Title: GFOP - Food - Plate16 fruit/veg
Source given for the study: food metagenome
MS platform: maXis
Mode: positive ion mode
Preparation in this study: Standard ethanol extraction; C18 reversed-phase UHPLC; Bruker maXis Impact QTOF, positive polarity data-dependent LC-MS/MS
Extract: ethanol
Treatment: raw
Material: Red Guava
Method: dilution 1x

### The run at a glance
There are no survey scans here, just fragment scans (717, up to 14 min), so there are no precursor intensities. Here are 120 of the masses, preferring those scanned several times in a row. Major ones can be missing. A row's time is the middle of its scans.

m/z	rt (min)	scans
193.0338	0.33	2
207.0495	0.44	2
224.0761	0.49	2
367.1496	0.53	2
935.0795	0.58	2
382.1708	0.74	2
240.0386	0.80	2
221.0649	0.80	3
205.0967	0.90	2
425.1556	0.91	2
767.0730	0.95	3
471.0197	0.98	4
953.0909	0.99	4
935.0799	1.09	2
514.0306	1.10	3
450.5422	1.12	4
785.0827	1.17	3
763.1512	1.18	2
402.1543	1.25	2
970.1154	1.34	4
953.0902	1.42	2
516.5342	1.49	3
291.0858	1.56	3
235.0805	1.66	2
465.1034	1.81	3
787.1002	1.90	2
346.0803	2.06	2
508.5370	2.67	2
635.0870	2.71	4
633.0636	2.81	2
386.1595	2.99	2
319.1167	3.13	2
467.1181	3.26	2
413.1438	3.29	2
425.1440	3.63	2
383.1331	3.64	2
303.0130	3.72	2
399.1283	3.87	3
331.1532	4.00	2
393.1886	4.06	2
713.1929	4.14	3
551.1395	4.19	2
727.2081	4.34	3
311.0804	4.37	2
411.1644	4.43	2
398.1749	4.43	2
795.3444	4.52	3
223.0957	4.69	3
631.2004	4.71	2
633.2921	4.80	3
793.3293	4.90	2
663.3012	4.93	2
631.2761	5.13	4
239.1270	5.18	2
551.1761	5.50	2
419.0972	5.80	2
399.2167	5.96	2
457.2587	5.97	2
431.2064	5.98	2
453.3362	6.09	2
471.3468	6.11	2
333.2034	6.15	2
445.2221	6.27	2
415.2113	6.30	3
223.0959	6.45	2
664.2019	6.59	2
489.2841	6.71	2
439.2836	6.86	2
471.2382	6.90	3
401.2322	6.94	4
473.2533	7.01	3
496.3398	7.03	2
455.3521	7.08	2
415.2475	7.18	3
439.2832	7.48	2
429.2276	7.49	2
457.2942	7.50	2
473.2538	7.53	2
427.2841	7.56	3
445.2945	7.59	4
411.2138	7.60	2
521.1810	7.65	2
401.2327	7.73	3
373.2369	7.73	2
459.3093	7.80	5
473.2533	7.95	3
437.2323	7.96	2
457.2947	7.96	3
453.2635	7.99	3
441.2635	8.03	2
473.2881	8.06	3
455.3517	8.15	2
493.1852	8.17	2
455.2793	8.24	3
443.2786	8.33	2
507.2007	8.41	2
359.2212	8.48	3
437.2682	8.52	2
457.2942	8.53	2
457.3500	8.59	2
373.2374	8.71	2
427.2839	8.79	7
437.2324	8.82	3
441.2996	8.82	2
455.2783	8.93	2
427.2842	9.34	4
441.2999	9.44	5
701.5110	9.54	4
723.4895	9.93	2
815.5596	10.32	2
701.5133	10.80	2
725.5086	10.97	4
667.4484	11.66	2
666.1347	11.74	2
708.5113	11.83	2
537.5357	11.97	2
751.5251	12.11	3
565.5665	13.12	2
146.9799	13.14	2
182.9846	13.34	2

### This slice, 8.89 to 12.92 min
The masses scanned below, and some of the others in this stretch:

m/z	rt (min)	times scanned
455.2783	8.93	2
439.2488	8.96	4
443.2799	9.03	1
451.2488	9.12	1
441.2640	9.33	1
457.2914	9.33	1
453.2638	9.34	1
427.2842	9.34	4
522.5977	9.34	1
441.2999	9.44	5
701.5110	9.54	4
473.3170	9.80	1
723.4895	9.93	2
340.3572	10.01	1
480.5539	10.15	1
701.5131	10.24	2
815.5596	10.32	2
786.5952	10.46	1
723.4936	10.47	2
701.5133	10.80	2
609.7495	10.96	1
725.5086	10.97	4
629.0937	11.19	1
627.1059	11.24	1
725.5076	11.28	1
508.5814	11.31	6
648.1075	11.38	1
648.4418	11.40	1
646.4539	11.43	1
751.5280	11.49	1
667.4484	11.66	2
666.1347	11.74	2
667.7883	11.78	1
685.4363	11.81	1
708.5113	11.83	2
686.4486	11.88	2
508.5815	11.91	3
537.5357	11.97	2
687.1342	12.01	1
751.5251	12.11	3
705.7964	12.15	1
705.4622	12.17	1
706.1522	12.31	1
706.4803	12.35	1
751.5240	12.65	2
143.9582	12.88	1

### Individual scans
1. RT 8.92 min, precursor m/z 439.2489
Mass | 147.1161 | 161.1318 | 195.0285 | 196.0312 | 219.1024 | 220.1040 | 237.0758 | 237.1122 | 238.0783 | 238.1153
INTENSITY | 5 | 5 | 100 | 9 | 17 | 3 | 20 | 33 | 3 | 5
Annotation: Best ion formula, uncertain: C27H35O5+.
Fragment ions:
- 237.1122 = C13H17O4+
- 237.0758 = C12H13O5+
- 195.0285 = C9H7O5+
- 161.1318 = C12H17+
- 147.1161 = C11H15+

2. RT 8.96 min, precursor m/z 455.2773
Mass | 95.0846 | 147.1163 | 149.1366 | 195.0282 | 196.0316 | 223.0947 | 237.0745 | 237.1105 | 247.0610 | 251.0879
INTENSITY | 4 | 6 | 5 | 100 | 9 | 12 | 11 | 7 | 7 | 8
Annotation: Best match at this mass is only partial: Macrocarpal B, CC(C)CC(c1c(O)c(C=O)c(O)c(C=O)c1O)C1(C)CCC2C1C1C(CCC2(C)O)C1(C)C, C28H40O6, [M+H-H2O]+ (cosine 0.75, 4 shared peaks). Low-mass fragments fit 147.1163 C11H15+.

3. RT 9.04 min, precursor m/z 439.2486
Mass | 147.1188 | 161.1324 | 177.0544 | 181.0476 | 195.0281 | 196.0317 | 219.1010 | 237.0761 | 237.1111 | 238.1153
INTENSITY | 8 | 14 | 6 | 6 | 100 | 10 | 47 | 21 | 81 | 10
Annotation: Best ion formula, uncertain: C27H35O5+.
Fragment ions:
- 237.1111 = C13H17O4+
- 237.0761 = C12H13O5+
- 219.1010 = C13H15O3+
- 195.0281 = C9H7O5+
- 177.0544 = C10H9O3+
- 161.1324 = C12H17+

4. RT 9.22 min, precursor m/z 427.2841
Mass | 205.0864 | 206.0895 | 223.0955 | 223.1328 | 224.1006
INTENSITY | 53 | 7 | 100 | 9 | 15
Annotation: Best ion formula, uncertain: C27H39O4+.
Fragment ions:
- 223.1328 = C13H19O3+
- 223.0955 = C12H15O4+
- 205.0864 = C12H13O3+

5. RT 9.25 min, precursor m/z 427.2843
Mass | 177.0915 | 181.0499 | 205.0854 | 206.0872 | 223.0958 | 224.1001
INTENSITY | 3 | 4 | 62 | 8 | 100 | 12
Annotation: Best ion formula, uncertain: C27H39O4+.
Fragment ions:
- 223.0958 = C12H15O4+
- 205.0854 = C12H13O3+

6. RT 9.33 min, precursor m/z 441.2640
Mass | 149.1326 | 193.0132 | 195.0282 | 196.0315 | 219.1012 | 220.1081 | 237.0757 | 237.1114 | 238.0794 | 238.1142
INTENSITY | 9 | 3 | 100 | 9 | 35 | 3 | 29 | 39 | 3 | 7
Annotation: C27H37O5+; most likely C27H36O5 as [M+H]+. No structure assigned.
Fragment ions:
- 237.1114 = C13H17O4+
- 237.0757 = C12H13O5+
- 219.1012 = C13H15O3+
- 195.0282 = C9H7O5+
- 149.1326 = C11H17+
Candidates, with the chance of each:
- CC(C)CC1c2c(O)c(C=O)c(O)c(C=O)c2OC23CCC1(C)C2C1C(CC3C)C1(C)C as [M+H]+: 0.17
- CCCC1c2c(O)c(C=O)c(O)c(C=O)c2OC2(C)CCC3C(C=C(C)CCC12)C3(C)C as [M+H]+: 0.16
- CC(C)CC(c1c(O)c(C=O)c(O)c(C=O)c1O)C1CCC(C)(O)C2C1CCC1C2C1(C)C as [M+H-H2O]+: 0.06
- C=C1CCC2C(C3C1CCC3(C)Cc1c(O)c(C=O)c(O)c(C(=O)CCC)c1O)C2(C)C as [M+H]+: 0.03
- not listed: 0.58

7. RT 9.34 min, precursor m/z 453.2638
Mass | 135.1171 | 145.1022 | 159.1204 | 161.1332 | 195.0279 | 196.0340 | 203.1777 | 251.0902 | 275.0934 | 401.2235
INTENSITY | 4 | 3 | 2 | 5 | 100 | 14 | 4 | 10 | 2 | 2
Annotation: Ion formula C28H37O5+; adduct and structure open.
Fragment ions:
- 251.0902 = C13H15O5+
- 195.0279 = C9H7O5+
- 161.1332 = C12H17+
- 135.1171 = C10H15+

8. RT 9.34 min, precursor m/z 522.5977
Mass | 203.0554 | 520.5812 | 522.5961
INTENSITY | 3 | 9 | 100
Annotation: Ion formula C36H76N+; adduct and structure open.

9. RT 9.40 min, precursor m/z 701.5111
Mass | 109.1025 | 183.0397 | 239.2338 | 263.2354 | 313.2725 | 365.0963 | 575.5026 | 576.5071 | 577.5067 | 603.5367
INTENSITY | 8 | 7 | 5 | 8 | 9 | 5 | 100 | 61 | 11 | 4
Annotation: [M+H]+ of C39H73O8P; a weak lead is 1-palmitoyl-2-linoleoyl-glycero-3-phosphoethanol, CCCCCC=CCC=CCCCCCCCC(=O)OC(COC(=O)CCCCCCCCCCCCCCC)COP(=O)(O)OCC or something close to it. Class: Glycerophospholipids. A better scan would help confirm this.
Fragment ions:
- 575.5026 = C37H67O4+
- 313.2725 = C19H37O3+
- 263.2354 = C18H31O+

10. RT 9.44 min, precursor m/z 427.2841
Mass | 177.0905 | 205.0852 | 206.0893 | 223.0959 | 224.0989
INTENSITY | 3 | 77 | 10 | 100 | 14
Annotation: Best ion formula, uncertain: C27H39O4+.
Fragment ions:
- 223.0959 = C12H15O4+
- 205.0852 = C12H13O3+

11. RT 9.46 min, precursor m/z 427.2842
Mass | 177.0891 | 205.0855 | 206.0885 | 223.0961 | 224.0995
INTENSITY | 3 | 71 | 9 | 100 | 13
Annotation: Best ion formula, uncertain: C27H39O4+.
Fragment ions:
- 223.0961 = C12H15O4+
- 205.0855 = C12H13O3+

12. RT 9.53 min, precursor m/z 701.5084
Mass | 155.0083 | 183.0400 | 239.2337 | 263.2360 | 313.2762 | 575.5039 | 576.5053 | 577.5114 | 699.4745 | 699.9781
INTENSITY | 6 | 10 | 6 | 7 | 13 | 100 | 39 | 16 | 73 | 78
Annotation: Best ion formula, uncertain: C39H74O8P+. A better scan would help confirm this.

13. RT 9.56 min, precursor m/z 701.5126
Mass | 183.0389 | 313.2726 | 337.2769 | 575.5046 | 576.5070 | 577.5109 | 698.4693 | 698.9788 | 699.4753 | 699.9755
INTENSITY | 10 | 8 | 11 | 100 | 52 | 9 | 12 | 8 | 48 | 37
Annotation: [M+H]+ of C39H73O8P; a weak lead is 1-palmitoyl-2-linoleoyl-glycero-3-phosphoethanol, CCCCCC=CCC=CCCCCCCCC(=O)OC(COC(=O)CCCCCCCCCCCCCCC)COP(=O)(O)OCC or something close to it.

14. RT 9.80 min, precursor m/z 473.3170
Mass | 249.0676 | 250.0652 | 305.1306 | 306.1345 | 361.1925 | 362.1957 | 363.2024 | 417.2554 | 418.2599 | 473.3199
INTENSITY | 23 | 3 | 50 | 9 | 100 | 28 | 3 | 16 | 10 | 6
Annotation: C29H46O3P+; most likely C29H45O3P as [M+H]+. No structure assigned. Class: Benzene and substituted derivatives.
Fragment ions:
- 473.3199 = C29H46O3P+ (precursor)
- 417.2554 = C25H38O3P+
- 361.1925 = C21H30O3P+
- 305.1306 = C17H22O3P+
- 249.0676 = C13H14O3P+
Candidates for C29H45O3P [M+H]+, with the chance of each:
- CC(C)(C)c1ccc(OP(C)(=O)Oc2ccc(C(C)(C)C)cc2C(C)(C)C)c(C(C)(C)C)c1: 0.25
- bis(2,4-ditert-butylphenyl) methyl phosphite, COP(Oc1ccc(C(C)(C)C)cc1C(C)(C)C)Oc1ccc(C(C)(C)C)cc1C(C)(C)C: 0.14
- Cc1cc(C(C)(C)C)c(OP(O)Oc2ccc(C(C)(C)C)cc2C(C)(C)C)c(C(C)(C)C)c1: 0.11
- not listed: 0.50

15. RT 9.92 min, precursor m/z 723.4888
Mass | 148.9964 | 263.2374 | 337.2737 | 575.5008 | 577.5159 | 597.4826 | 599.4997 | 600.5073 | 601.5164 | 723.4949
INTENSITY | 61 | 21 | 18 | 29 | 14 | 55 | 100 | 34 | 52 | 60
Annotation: [M+Na]+ of C39H73O8P; a weak lead is 1-palmitoyl-2-linoleoyl-glycero-3-phosphoethanol, CCCCCC=CCC=CCCCCCCCC(=O)OC(COC(=O)CCCCCCCCCCCCCCC)COP(=O)(O)OCC or something close to it.
Fragment ions:
- 723.4949 = C39H73NaO8P+ (precursor)
- 601.5164 = C37H70NaO4+
- 599.4997 = C37H68NaO4+
- 337.2737 = C21H37O3+
- 263.2374 = C18H31O+
- 148.9964 = C2H7NaO4P+

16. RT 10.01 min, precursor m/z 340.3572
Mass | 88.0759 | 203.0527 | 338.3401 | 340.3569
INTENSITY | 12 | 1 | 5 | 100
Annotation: C22H46NO+; most likely C22H45NO as [M+H]+. No structure assigned.
Fragment ions:
- 340.3569 = C22H46NO+ (precursor)
- 88.0759 = C4H10NO+
Candidates for C22H45NO [M+H]+, with the chance of each:
- 4-octadecylmorpholine, CCCCCCCCCCCCCCCCCCN1CCOCC1: 0.09
- Docosanamide, CCCCCCCCCCCCCCCCCCCCCC(N)=O: 0.05
- not listed: 0.86

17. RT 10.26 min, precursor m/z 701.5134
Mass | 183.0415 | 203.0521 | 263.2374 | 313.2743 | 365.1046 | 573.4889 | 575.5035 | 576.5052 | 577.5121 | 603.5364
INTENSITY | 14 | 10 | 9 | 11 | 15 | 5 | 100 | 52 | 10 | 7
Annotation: [M+H]+ of C39H73O8P; a weak lead is 1-palmitoyl-2-linoleoyl-glycero-3-phosphoethanol, CCCCCC=CCC=CCCCCCCCC(=O)OC(COC(=O)CCCCCCCCCCCCCCC)COP(=O)(O)OCC or something close to it. Class: Glycerophospholipids.
Fragment ions:
- 603.5364 = C39H71O4+
- 575.5035 = C37H67O4+
- 573.4889 = C37H65O4+
- 313.2743 = C19H37O3+
- 263.2374 = C18H31O+
- 183.0415 = C5H12O5P+

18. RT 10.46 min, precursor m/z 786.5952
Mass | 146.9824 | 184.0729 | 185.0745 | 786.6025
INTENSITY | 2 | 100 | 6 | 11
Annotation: Ion formula C44H85NO8P+; adduct and structure open. Class: Glycerophospholipids.
Fragment ions:
- 786.6025 = C44H85NO8P+ (precursor)
- 184.0729 = C5H15NO4P+

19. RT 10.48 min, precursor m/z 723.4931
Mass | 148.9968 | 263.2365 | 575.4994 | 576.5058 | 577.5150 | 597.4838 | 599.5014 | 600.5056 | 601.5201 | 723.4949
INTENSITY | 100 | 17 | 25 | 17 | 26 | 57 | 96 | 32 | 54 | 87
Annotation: Ion formula C41H72O8P+; adduct and structure open. A better scan would help confirm this.

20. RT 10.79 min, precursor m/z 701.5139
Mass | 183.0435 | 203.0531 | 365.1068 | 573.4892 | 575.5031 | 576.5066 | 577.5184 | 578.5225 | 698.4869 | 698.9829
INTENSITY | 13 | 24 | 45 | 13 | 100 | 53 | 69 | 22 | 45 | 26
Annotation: [M+H]+ of C39H73O8P; a weak lead is CCCCCC=CCC=CCCCCCCCC(=O)OCC(COP(=O)(O)OCC)OC(=O)CCCCCCCCCCCCCCC or something close to it.

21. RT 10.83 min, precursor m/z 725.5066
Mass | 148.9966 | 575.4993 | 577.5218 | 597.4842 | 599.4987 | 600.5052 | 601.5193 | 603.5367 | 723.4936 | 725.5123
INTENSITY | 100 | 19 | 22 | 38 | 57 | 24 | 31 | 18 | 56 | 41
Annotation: C39H75NaO8P+; most likely C39H75O8P as [M+Na]+. No structure assigned.
Fragment ions:
- 725.5123 = C39H75NaO8P+ (precursor)
- 599.4987 = C37H68NaO4+
- 575.4993 = C35H68NaO4+
- 148.9966 = C2H7NaO4P+

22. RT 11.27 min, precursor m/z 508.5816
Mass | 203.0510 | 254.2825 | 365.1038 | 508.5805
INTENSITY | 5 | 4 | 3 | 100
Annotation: Ion formula C35H74N+; adduct and structure open. A better scan would help confirm this.

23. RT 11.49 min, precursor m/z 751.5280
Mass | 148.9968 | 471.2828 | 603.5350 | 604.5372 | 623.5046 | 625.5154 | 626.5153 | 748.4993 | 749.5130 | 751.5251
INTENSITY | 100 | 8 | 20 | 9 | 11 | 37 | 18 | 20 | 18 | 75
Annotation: C41H77NaO8P+; most likely C41H77O8P as [M+Na]+. No structure assigned. Class: Glycerophospholipids.
Fragment ions:
- 751.5251 = C41H77NaO8P+ (precursor)
- 603.5350 = C39H71O4+
- 471.2828 = C23H45NaO6P+
- 148.9968 = C2H7NaO4P+

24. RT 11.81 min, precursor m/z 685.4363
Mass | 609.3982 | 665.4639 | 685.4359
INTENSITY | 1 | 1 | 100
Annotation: Best ion formula, uncertain: C42H63NaO4P+. This ion alone may not settle the call.

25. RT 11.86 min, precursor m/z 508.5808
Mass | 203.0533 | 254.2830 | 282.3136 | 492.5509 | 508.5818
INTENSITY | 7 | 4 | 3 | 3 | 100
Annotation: Ion formula C35H74N+; adduct and structure open.

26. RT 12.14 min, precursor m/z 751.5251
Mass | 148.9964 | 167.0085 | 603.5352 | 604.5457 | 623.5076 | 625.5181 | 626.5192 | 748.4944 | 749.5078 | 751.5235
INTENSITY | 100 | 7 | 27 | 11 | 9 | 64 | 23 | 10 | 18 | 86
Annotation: C41H77NaO8P+; most likely C41H77O8P as [M+Na]+. No structure assigned. Class: Glycerophospholipids.
Fragment ions:
- 751.5235 = C41H77NaO8P+ (precursor)
- 603.5352 = C39H71O4+
- 167.0085 = C2H9NaO5P+
- 148.9964 = C2H7NaO4P+

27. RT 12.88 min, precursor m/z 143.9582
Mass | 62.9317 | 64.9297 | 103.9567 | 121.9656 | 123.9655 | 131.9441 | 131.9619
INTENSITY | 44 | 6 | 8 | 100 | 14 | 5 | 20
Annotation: Reads as inorganic or metal-containing ion.

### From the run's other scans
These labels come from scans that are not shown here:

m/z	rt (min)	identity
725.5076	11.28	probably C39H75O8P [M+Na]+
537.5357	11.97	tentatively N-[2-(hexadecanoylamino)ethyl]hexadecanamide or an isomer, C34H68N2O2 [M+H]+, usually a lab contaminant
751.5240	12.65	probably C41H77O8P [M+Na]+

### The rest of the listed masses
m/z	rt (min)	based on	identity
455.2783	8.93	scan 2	unknown
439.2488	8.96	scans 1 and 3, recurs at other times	tentatively C27H35O5+ (perhaps background, or a peak's tail)
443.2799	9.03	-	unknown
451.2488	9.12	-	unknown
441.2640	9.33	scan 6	probably C27H36O5 [M+H]+
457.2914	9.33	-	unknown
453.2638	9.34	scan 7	C28H37O5+
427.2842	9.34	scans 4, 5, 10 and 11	tentatively C27H39O4+
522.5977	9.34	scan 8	probably C36H76N+
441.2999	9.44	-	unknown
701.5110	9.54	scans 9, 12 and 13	tentatively 1-palmitoyl-2-linoleoyl-glycero-3-phosphoethanol or an isomer, C39H73O8P [M+H]+
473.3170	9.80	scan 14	probably C29H45O3P [M+H]+
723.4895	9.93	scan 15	tentatively 1-palmitoyl-2-linoleoyl-glycero-3-phosphoethanol or an isomer, C39H73O8P [M+Na]+
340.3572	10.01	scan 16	probably C22H45NO [M+H]+
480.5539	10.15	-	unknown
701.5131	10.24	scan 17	tentatively 1-palmitoyl-2-linoleoyl-glycero-3-phosphoethanol or an isomer, C39H73O8P [M+H]+
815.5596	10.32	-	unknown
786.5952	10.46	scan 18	C44H85NO8P+
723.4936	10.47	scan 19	probably C41H72O8P+
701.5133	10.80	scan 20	tentatively CCCCCC=CCC=CCCCCCCCC(=O)OCC(COP(=O)(O)OCC)OC(=O)CCCCCCCCCCCCCCC or an isomer, C39H73O8P [M+H]+
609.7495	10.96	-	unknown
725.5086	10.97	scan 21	probably C39H75O8P [M+Na]+
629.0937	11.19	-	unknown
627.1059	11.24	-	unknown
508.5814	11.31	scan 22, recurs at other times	probably C35H74N+ (perhaps background, or a peak's tail)
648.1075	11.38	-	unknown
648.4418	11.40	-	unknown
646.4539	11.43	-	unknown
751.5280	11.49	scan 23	probably C41H77O8P [M+Na]+
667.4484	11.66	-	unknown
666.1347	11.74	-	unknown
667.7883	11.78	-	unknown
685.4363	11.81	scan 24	tentatively C42H63NaO4P+
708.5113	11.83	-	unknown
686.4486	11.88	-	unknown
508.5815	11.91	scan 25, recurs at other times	probably C35H74N+ (perhaps background, or a peak's tail)
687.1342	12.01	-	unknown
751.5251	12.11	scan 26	probably C41H77O8P [M+Na]+
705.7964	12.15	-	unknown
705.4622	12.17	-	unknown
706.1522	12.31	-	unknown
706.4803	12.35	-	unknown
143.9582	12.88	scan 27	probably an inorganic or metal-containing ion